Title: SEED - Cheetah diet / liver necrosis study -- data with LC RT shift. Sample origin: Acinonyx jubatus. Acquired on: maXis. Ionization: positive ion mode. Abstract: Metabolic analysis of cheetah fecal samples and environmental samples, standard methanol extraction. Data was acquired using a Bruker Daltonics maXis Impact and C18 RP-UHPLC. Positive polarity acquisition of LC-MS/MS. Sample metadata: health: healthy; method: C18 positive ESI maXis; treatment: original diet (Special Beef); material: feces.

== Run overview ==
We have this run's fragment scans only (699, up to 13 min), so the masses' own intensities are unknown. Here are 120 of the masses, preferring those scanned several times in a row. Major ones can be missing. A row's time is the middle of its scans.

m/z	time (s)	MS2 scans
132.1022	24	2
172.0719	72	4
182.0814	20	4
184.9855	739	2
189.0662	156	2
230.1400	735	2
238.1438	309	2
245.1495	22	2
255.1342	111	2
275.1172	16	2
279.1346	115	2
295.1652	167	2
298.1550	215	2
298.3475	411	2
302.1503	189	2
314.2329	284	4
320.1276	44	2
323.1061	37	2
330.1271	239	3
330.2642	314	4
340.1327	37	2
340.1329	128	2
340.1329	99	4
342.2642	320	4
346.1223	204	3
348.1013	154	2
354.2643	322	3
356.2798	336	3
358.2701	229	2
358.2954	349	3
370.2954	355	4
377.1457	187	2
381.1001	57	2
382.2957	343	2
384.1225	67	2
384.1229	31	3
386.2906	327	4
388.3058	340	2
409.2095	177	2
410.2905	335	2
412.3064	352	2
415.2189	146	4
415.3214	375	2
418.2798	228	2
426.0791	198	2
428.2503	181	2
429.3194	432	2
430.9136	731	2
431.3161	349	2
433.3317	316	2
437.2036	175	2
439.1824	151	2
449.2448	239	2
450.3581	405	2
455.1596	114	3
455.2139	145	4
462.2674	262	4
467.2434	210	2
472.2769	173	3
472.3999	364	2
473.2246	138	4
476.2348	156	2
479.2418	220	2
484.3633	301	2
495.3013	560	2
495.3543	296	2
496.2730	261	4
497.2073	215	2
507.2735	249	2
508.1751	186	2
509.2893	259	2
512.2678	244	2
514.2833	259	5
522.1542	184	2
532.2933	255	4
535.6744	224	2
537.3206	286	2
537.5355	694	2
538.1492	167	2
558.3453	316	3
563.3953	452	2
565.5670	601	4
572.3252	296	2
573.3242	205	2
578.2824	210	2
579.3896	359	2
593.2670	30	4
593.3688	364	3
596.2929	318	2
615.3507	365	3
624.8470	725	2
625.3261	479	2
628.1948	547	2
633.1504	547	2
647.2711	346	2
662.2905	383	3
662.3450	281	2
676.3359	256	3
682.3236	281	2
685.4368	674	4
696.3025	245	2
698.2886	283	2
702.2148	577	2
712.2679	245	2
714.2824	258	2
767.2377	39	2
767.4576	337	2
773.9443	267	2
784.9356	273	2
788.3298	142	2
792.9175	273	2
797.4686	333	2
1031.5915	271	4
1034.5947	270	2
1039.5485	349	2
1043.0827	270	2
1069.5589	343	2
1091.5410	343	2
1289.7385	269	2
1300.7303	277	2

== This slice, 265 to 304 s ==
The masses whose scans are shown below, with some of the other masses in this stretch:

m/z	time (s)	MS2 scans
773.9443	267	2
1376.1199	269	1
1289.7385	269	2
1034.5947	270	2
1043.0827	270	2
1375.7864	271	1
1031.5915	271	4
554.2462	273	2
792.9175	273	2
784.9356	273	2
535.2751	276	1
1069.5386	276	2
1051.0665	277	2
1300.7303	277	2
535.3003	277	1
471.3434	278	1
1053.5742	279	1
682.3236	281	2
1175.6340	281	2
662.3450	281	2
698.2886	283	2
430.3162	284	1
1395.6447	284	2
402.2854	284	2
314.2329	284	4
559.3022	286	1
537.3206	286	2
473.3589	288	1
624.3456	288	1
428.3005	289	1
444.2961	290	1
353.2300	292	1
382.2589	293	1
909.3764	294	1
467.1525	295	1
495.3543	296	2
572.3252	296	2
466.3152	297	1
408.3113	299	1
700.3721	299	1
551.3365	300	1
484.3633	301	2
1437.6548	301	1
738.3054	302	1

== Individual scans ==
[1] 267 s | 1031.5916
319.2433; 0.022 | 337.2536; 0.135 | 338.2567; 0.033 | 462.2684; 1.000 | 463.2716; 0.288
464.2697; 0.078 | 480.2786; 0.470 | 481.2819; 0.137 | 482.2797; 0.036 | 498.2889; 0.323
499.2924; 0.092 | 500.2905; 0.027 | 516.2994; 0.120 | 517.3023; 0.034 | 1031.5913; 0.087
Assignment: The ion is C52H91N2O14S2+. Confidence 1.00.
Assigned peaks:
- m/z 464.2697 C22H42NO7S+
- m/z 1031.5913 C52H91N2O14S2+ precursor

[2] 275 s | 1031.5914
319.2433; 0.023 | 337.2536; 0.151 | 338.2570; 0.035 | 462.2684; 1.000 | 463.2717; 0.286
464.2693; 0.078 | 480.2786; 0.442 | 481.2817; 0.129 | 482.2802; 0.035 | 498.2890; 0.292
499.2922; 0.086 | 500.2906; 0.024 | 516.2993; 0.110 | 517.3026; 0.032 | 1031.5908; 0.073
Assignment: The ion is C52H91N2O14S2+. Confidence 1.00.
Assigned peaks:
- m/z 464.2693 C22H42NO7S+
- m/z 1031.5908 C52H91N2O14S2+ precursor

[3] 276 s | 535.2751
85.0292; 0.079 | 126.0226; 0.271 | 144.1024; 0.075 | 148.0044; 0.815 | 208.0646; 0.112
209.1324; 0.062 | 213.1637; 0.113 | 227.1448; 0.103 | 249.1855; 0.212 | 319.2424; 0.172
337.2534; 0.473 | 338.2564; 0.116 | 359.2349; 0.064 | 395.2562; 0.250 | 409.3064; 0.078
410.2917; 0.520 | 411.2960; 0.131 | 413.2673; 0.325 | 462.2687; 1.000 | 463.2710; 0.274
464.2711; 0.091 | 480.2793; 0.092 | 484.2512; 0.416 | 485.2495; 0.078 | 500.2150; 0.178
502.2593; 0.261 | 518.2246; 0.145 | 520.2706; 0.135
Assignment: Small ions: 144.1024 C7H14NO2+, 85.0292 C4H5O2+.

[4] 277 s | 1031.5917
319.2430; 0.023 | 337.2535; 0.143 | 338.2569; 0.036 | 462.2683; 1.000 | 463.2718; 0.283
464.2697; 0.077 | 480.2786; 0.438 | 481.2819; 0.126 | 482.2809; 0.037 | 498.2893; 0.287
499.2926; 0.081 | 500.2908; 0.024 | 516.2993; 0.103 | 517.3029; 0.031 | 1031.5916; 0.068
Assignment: The ion is C52H91N2O14S2+. Confidence 1.00.
Assigned peaks:
- m/z 464.2697 C22H42NO7S+
- m/z 1031.5916 C52H91N2O14S2+ precursor

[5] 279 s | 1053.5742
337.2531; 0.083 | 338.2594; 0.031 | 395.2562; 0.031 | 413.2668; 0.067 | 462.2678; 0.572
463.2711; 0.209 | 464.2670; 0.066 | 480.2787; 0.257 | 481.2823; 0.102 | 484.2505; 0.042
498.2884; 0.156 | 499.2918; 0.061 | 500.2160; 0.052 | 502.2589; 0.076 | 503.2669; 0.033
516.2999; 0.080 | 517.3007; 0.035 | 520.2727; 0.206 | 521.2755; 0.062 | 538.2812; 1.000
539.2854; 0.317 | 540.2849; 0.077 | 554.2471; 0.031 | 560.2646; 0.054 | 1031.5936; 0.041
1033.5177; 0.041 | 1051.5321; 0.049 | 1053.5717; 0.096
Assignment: The ion is C52H90N2NaO14S2+. Some main peaks are unassigned, so the spectrum may be mixed.

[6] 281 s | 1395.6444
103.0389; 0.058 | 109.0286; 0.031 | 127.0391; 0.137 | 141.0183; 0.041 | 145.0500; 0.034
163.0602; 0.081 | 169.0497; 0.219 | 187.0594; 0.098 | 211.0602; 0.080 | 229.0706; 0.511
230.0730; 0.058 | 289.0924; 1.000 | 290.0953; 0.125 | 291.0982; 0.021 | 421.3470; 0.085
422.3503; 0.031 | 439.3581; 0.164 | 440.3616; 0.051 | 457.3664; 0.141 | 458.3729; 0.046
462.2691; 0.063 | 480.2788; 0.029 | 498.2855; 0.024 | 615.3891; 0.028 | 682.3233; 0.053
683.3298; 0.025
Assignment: Tentative composition C70H95N10O16S2+. This ion alone may not settle the call. Confidence 0.62.
Assigned peaks:
- m/z 103.0389 C4H7O3+
- m/z 127.0391 C6H7O3+
- m/z 141.0183 C6H5O4+
- m/z 187.0594 C8H11O5+

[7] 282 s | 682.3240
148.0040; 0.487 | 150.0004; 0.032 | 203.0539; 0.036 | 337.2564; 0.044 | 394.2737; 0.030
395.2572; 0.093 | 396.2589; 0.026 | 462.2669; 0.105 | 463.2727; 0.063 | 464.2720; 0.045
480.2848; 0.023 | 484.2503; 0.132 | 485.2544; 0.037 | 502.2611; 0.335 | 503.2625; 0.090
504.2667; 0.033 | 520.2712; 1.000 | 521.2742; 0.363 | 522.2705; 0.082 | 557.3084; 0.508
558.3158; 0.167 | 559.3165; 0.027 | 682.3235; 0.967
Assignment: Ion C32H53NNaO11S+, likely [M+Na]+ of C32H53NO11S; structure open. Confidence 0.89.
Assigned peaks:
- m/z 148.0040 C2H7NNaO3S+
- m/z 337.2564 C21H37OS+
- m/z 395.2572 C24H36NaO3+
- m/z 463.2727 C23H43O7S+
- m/z 502.2611 C26H41NNaO5S+
- m/z 520.2712 C26H43NNaO6S+
- m/z 557.3084 C30H46NaO8+
- m/z 558.3158 C30H47NaO8+•
- m/z 682.3235 C32H53NNaO11S+ precursor
Candidates for C32H53NO11S [M+Na]+, with the chance of each:
- CC(CCC(=O)NCCS(=O)(=O)O)C1CCC2C3C(=O)CC4CC(OC5OC(CO)C(O)C(O)C5O)CCC4(C)C3CCC12C (in silico), p=14%
- CC(CCC(=O)NCCS(=O)(=O)O)C1CCC2C3C(OC4OC(CO)C(O)C(O)C4O)CC4CC(=O)CCC4(C)C3CCC12C (in silico), p=4%
- none of these, p=82%

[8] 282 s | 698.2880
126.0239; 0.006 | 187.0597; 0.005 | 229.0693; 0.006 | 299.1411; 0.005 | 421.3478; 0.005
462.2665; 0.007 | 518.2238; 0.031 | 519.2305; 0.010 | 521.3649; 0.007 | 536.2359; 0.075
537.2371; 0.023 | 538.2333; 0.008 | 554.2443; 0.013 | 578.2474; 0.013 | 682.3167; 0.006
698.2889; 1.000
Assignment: Mass differences fit C6H10O5 to 536.2359, C6H12O6 to 518.2238.

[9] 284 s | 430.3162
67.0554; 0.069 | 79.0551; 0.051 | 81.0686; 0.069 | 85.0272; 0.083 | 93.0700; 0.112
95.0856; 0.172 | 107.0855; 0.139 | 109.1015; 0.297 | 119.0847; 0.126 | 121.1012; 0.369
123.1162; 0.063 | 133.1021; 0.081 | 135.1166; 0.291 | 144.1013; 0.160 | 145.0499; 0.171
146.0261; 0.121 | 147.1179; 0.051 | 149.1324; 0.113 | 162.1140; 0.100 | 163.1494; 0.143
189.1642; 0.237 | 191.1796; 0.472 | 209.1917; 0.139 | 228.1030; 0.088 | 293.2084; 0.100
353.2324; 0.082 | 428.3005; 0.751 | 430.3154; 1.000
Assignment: Formula candidates: C23H44NO6+ 0.62. Assuming C23H44NO6+: fragments: 353.2324 C20H33O5+, 191.1796 C14H23+, 189.1642 C14H21+, 149.1324 C11H17+, 147.1179 C11H15+, 145.0499 C6H9O4+, 144.1013 C7H14NO2+, 135.1166 C10H15+, 133.1021 C10H13+, 123.1162 C9H15+, 121.1012 C9H13+, 119.0847 C9H11+, 109.1015 C8H13+, 107.0855 C8H11+, 95.0856 C7H11+, 93.0700 C7H9+, 79.0551 C6H7+.

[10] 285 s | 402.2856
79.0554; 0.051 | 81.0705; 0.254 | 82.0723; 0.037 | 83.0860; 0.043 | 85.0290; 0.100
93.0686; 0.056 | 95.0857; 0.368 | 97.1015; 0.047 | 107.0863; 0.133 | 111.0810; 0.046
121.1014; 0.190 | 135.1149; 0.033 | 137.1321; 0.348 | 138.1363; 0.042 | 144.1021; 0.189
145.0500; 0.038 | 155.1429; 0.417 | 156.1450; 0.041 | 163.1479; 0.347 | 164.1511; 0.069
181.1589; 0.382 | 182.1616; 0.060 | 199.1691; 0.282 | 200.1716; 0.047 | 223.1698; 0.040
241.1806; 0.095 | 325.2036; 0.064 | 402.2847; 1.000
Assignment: Ion C21H40NO6+, likely [M+H]+ of C21H39NO6; structure open. Confidence 0.89.
Assigned peaks:
- m/z 81.0705 C6H9+
- m/z 83.0860 C6H11+
- m/z 85.0290 C4H5O2+
- m/z 95.0857 C7H11+
- m/z 97.1015 C7H13+
- m/z 107.0863 C8H11+
- m/z 111.0810 C7H11O+
- m/z 121.1014 C9H13+
- m/z 137.1321 C10H17+
- m/z 144.1021 C7H14NO2+
- m/z 145.0500 C6H9O4+
- m/z 155.1429 C10H19O+
- m/z 163.1479 C12H19+
- m/z 181.1589 C12H21O+
- m/z 199.1691 C12H23O2+
- m/z 223.1698 C14H23O2+
- m/z 241.1806 C14H25O3+
- m/z 402.2847 C21H40NO6+ precursor

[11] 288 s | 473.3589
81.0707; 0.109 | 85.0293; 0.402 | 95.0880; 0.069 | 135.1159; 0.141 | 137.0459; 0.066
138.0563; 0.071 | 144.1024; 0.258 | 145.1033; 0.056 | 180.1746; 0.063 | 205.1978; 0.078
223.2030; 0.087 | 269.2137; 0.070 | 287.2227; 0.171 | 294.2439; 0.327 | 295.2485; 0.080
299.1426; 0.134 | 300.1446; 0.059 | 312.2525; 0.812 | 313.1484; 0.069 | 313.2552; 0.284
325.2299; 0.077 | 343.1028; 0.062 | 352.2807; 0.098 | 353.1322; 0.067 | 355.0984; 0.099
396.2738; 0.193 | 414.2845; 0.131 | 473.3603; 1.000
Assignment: Ion C25H49N2O6+, likely [M+H]+ of C25H48N2O6; structure open. Confidence 0.81.
Assigned peaks:
- m/z 81.0707 C6H9+
- m/z 85.0293 C4H5O2+
- m/z 144.1024 C7H14NO2+
- m/z 180.1746 C12H22N+
- m/z 287.2227 C16H31O4+
- m/z 294.2439 C18H32NO2+
- m/z 312.2525 C18H34NO3+
- m/z 396.2738 C22H38NO5+
- m/z 414.2845 C22H40NO6+ (loss of C3H9N)
- m/z 473.3603 C25H49N2O6+ precursor
Candidates for C25H48N2O6 [M+H]+, with the chance of each:
- C[N+](C)(C)CC(CC(=O)[O-])OC(=O)CCCCCCCCCCCCCCC(=O)NCCO (in silico), p=16%
- none of these, p=84%

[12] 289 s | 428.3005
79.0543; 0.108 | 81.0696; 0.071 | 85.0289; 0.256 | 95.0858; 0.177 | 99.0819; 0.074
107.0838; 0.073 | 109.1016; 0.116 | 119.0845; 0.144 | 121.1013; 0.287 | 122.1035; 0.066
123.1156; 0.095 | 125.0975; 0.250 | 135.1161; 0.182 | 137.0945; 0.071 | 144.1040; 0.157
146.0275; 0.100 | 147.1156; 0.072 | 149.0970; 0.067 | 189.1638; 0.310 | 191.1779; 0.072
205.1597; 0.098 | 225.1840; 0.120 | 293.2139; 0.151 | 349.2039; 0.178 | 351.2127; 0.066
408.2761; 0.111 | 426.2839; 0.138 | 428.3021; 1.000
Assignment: Tentative composition C23H42NO6+.

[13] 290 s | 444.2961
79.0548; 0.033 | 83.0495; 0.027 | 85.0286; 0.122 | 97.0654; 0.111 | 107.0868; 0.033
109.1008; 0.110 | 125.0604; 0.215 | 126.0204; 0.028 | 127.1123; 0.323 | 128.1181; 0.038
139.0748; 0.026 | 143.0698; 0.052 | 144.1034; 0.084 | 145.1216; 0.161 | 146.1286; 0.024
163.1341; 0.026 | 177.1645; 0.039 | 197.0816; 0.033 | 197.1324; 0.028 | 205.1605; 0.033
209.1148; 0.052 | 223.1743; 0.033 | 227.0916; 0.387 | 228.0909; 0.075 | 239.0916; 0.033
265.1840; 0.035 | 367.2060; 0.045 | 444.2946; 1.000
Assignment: Tentative composition C23H42NO7+. Confidence 0.77.
Assigned peaks:
- m/z 79.0548 C6H7+
- m/z 83.0495 C5H7O+
- m/z 85.0286 C4H5O2+
- m/z 97.0654 C6H9O+
- m/z 109.1008 C8H13+
- m/z 125.0604 C7H9O2+
- m/z 127.1123 C8H15O+
- m/z 139.0748 C8H11O2+
- m/z 143.0698 C7H11O3+
- m/z 145.1216 C8H17O2+
- m/z 177.1645 C13H21+
- m/z 197.0816 C10H13O4+
- m/z 197.1324 C15H17+
- m/z 227.0916 C11H15O5+
- m/z 239.0916 C12H15O5+
- m/z 444.2946 C23H42NO7+ precursor

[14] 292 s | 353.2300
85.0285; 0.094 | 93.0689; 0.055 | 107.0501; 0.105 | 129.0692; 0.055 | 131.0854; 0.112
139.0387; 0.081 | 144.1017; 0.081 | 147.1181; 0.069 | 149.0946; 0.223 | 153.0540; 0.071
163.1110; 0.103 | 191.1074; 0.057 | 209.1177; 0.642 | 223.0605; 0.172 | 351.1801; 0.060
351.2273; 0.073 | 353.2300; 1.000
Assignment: Tentative composition C18H34NaO5+. A better scan would help confirm this.

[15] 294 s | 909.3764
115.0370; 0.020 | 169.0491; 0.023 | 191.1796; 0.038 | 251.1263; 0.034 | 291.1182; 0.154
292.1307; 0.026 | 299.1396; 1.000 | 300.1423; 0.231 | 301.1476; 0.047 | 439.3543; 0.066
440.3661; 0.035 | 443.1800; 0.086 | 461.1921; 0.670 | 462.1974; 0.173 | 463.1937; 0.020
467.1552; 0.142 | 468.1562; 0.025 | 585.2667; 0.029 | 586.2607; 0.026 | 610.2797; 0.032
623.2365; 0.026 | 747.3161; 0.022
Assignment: Tentatively C=CC1=C(C)C(=Cc2[nH]c(Cc3[nH]c(C=C4NC(=O)C(C)=C4C=C)c(C)c3CCC(=O)OC3OC(CO)C(O)C(O)C3O)c(CCC(=O)OC3OC(CO)C(O)C(O)C3O)c2C)NC1=O or a related isomer (C45H56N4O16, [M+H]+). Confidence 0.54.
Assigned peaks:
- m/z 299.1396 C17H19N2O3+
- m/z 439.3543 C25H47N2O4+

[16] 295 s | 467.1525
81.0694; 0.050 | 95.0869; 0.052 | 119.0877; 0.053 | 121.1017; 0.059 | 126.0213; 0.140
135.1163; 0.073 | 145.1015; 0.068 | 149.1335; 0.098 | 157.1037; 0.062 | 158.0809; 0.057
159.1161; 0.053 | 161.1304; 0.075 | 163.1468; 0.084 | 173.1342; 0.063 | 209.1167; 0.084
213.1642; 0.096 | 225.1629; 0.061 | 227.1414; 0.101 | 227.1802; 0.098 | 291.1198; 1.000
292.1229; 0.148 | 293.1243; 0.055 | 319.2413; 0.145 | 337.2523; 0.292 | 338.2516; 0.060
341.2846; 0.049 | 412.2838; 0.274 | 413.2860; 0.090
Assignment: Ion C20H28NaO11+, likely [M+Na]+ of C20H28O11; structure open. Confidence 0.80.
Assigned peaks:
- m/z 81.0694 C6H9+
- m/z 121.1017 C9H13+
- m/z 135.1163 C10H15+
- m/z 145.1015 C11H13+
- m/z 149.1335 C11H17+
- m/z 159.1161 C12H15+
- m/z 209.1167 C12H17O3+
- m/z 213.1642 C16H21+
- m/z 225.1629 C17H21+
- m/z 227.1414 C14H20NaO+
- m/z 227.1802 C17H23+
- m/z 291.1198 C14H20NaO5+
Candidates for C20H28O11 [M+Na]+, with the chance of each:
- CC12CCC(C(=O)OC3OC(C(=O)O)C(O)C(O)C3O)C(CCC(=O)O)C1CCC2=O, p=23%
- none of these, p=77%

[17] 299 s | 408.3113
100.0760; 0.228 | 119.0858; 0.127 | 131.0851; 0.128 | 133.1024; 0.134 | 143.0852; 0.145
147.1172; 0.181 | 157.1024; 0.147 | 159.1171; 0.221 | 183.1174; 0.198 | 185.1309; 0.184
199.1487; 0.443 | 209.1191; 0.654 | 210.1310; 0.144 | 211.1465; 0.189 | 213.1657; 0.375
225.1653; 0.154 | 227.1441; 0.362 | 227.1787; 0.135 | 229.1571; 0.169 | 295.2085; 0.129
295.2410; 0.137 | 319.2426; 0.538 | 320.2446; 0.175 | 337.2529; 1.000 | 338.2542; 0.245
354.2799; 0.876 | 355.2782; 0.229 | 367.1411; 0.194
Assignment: Ion C24H42NO4+, likely [M+H]+ of C24H41NO4; structure open. Confidence 0.88. Class: Steroids and steroid derivatives.
Assigned peaks:
- m/z 100.0760 C5H10NO+
- m/z 119.0858 C9H11+
- m/z 131.0851 C10H11+
- m/z 143.0852 C11H11+
- m/z 147.1172 C11H15+
- m/z 159.1171 C12H15+
- m/z 183.1174 C14H15+
- m/z 199.1487 C15H19+
- m/z 209.1191 C15H15N+•
- m/z 295.2410 C22H31+
- m/z 319.2426 C24H31+
- m/z 337.2529 C24H33O+
- m/z 354.2799 C24H36NO+ (loss of 3 H2O)
Candidates for C24H41NO4 [M+H]+, with the chance of each:
- CC(CCC(N)=O)C1CCC2C3C(O)CC4CC(O)CCC4(C)C3CC(O)C12C, p=45%
- CC(CCC(=O)O)C1CCC2C3C(O)CC4CC(N)CCC4(C)C3CC(O)C12C, p=5%
- none of these, p=50%

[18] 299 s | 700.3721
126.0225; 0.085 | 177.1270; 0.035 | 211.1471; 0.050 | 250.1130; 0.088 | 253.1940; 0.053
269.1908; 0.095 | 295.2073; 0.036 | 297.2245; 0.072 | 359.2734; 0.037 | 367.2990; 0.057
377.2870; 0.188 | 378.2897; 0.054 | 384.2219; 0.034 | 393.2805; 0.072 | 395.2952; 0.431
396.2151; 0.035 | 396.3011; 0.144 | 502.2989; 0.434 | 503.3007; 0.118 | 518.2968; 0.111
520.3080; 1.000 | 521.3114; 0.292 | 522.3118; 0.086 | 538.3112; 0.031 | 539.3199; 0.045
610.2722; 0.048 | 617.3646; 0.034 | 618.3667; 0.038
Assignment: Formula candidates: C42H49F3N3O3+ 0.89. The first would be C42H48F3N3O3 as [M+H]+. Assuming C42H49F3N3O3+: assigned ions: 367.2990 C26H39O+, 297.2245 C15H31F2O3+.

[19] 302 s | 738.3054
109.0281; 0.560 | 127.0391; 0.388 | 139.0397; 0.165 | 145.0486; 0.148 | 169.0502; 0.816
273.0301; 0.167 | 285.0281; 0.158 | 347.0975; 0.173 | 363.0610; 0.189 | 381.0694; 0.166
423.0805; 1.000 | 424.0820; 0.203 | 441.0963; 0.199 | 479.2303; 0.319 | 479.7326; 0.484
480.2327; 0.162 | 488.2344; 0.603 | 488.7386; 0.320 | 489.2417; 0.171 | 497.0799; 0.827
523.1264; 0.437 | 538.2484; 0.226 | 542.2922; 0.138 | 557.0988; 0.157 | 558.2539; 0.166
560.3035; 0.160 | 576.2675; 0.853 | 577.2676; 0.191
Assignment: Small ions: 139.0397 C7H7O3+, 127.0391 C6H7O3+.

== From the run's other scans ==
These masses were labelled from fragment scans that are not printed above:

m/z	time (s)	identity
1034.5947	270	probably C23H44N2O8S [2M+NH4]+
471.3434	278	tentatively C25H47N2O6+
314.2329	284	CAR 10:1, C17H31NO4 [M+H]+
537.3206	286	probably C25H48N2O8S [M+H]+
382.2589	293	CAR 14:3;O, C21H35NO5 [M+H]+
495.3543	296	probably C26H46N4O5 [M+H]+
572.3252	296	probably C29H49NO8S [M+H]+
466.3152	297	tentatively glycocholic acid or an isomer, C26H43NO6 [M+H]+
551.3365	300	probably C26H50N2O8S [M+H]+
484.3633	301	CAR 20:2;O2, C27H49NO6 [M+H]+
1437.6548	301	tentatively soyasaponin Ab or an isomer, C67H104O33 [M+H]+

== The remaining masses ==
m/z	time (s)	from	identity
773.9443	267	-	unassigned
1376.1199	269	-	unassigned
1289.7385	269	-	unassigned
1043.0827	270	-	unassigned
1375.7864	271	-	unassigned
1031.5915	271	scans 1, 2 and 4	C52H91N2O14S2+
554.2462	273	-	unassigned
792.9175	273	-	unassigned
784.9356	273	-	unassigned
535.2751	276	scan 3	unassigned
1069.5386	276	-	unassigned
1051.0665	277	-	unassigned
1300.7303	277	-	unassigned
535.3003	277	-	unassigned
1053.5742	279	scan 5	probably C52H90N2NaO14S2+ (the spectrum may be mixed)
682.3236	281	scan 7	probably C32H53NO11S [M+Na]+
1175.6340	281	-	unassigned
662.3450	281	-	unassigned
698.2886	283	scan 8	unassigned
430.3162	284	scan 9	unassigned
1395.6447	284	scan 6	tentatively C70H95N10O16S2+
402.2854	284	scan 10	probably C21H39NO6 [M+H]+
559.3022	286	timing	probably [M+Na]+ of the molecule that gives 537.3206 (C25H48N2O8S)
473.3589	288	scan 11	probably C25H48N2O6 [M+H]+
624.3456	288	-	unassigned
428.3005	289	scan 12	tentatively C23H42NO6+
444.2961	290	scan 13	tentatively C23H42NO7+
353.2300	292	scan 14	tentatively C18H34NaO5+
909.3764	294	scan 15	tentatively C=CC1=C(C)C(=Cc2[nH]c(Cc3[nH]c(C=C4NC(=O)C(C)=C4C=C)c(C)c3CCC(=O)OC3OC(CO)C(O)C(O)C3O)c(CCC(=O)OC3OC(CO)C(O)C(O)C3O)c2C)NC1=O or an isomer, C45H56N4O16 [M+H]+
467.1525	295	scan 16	probably C20H28O11 [M+Na]+
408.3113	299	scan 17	probably C24H41NO4 [M+H]+
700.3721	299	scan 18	unassigned
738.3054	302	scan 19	unassigned

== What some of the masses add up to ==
- At 286 s, 2 masses probably come from one molecule, C25H48N2O8S: 537.3206 [M+H]+ and 559.3022 [M+Na]+.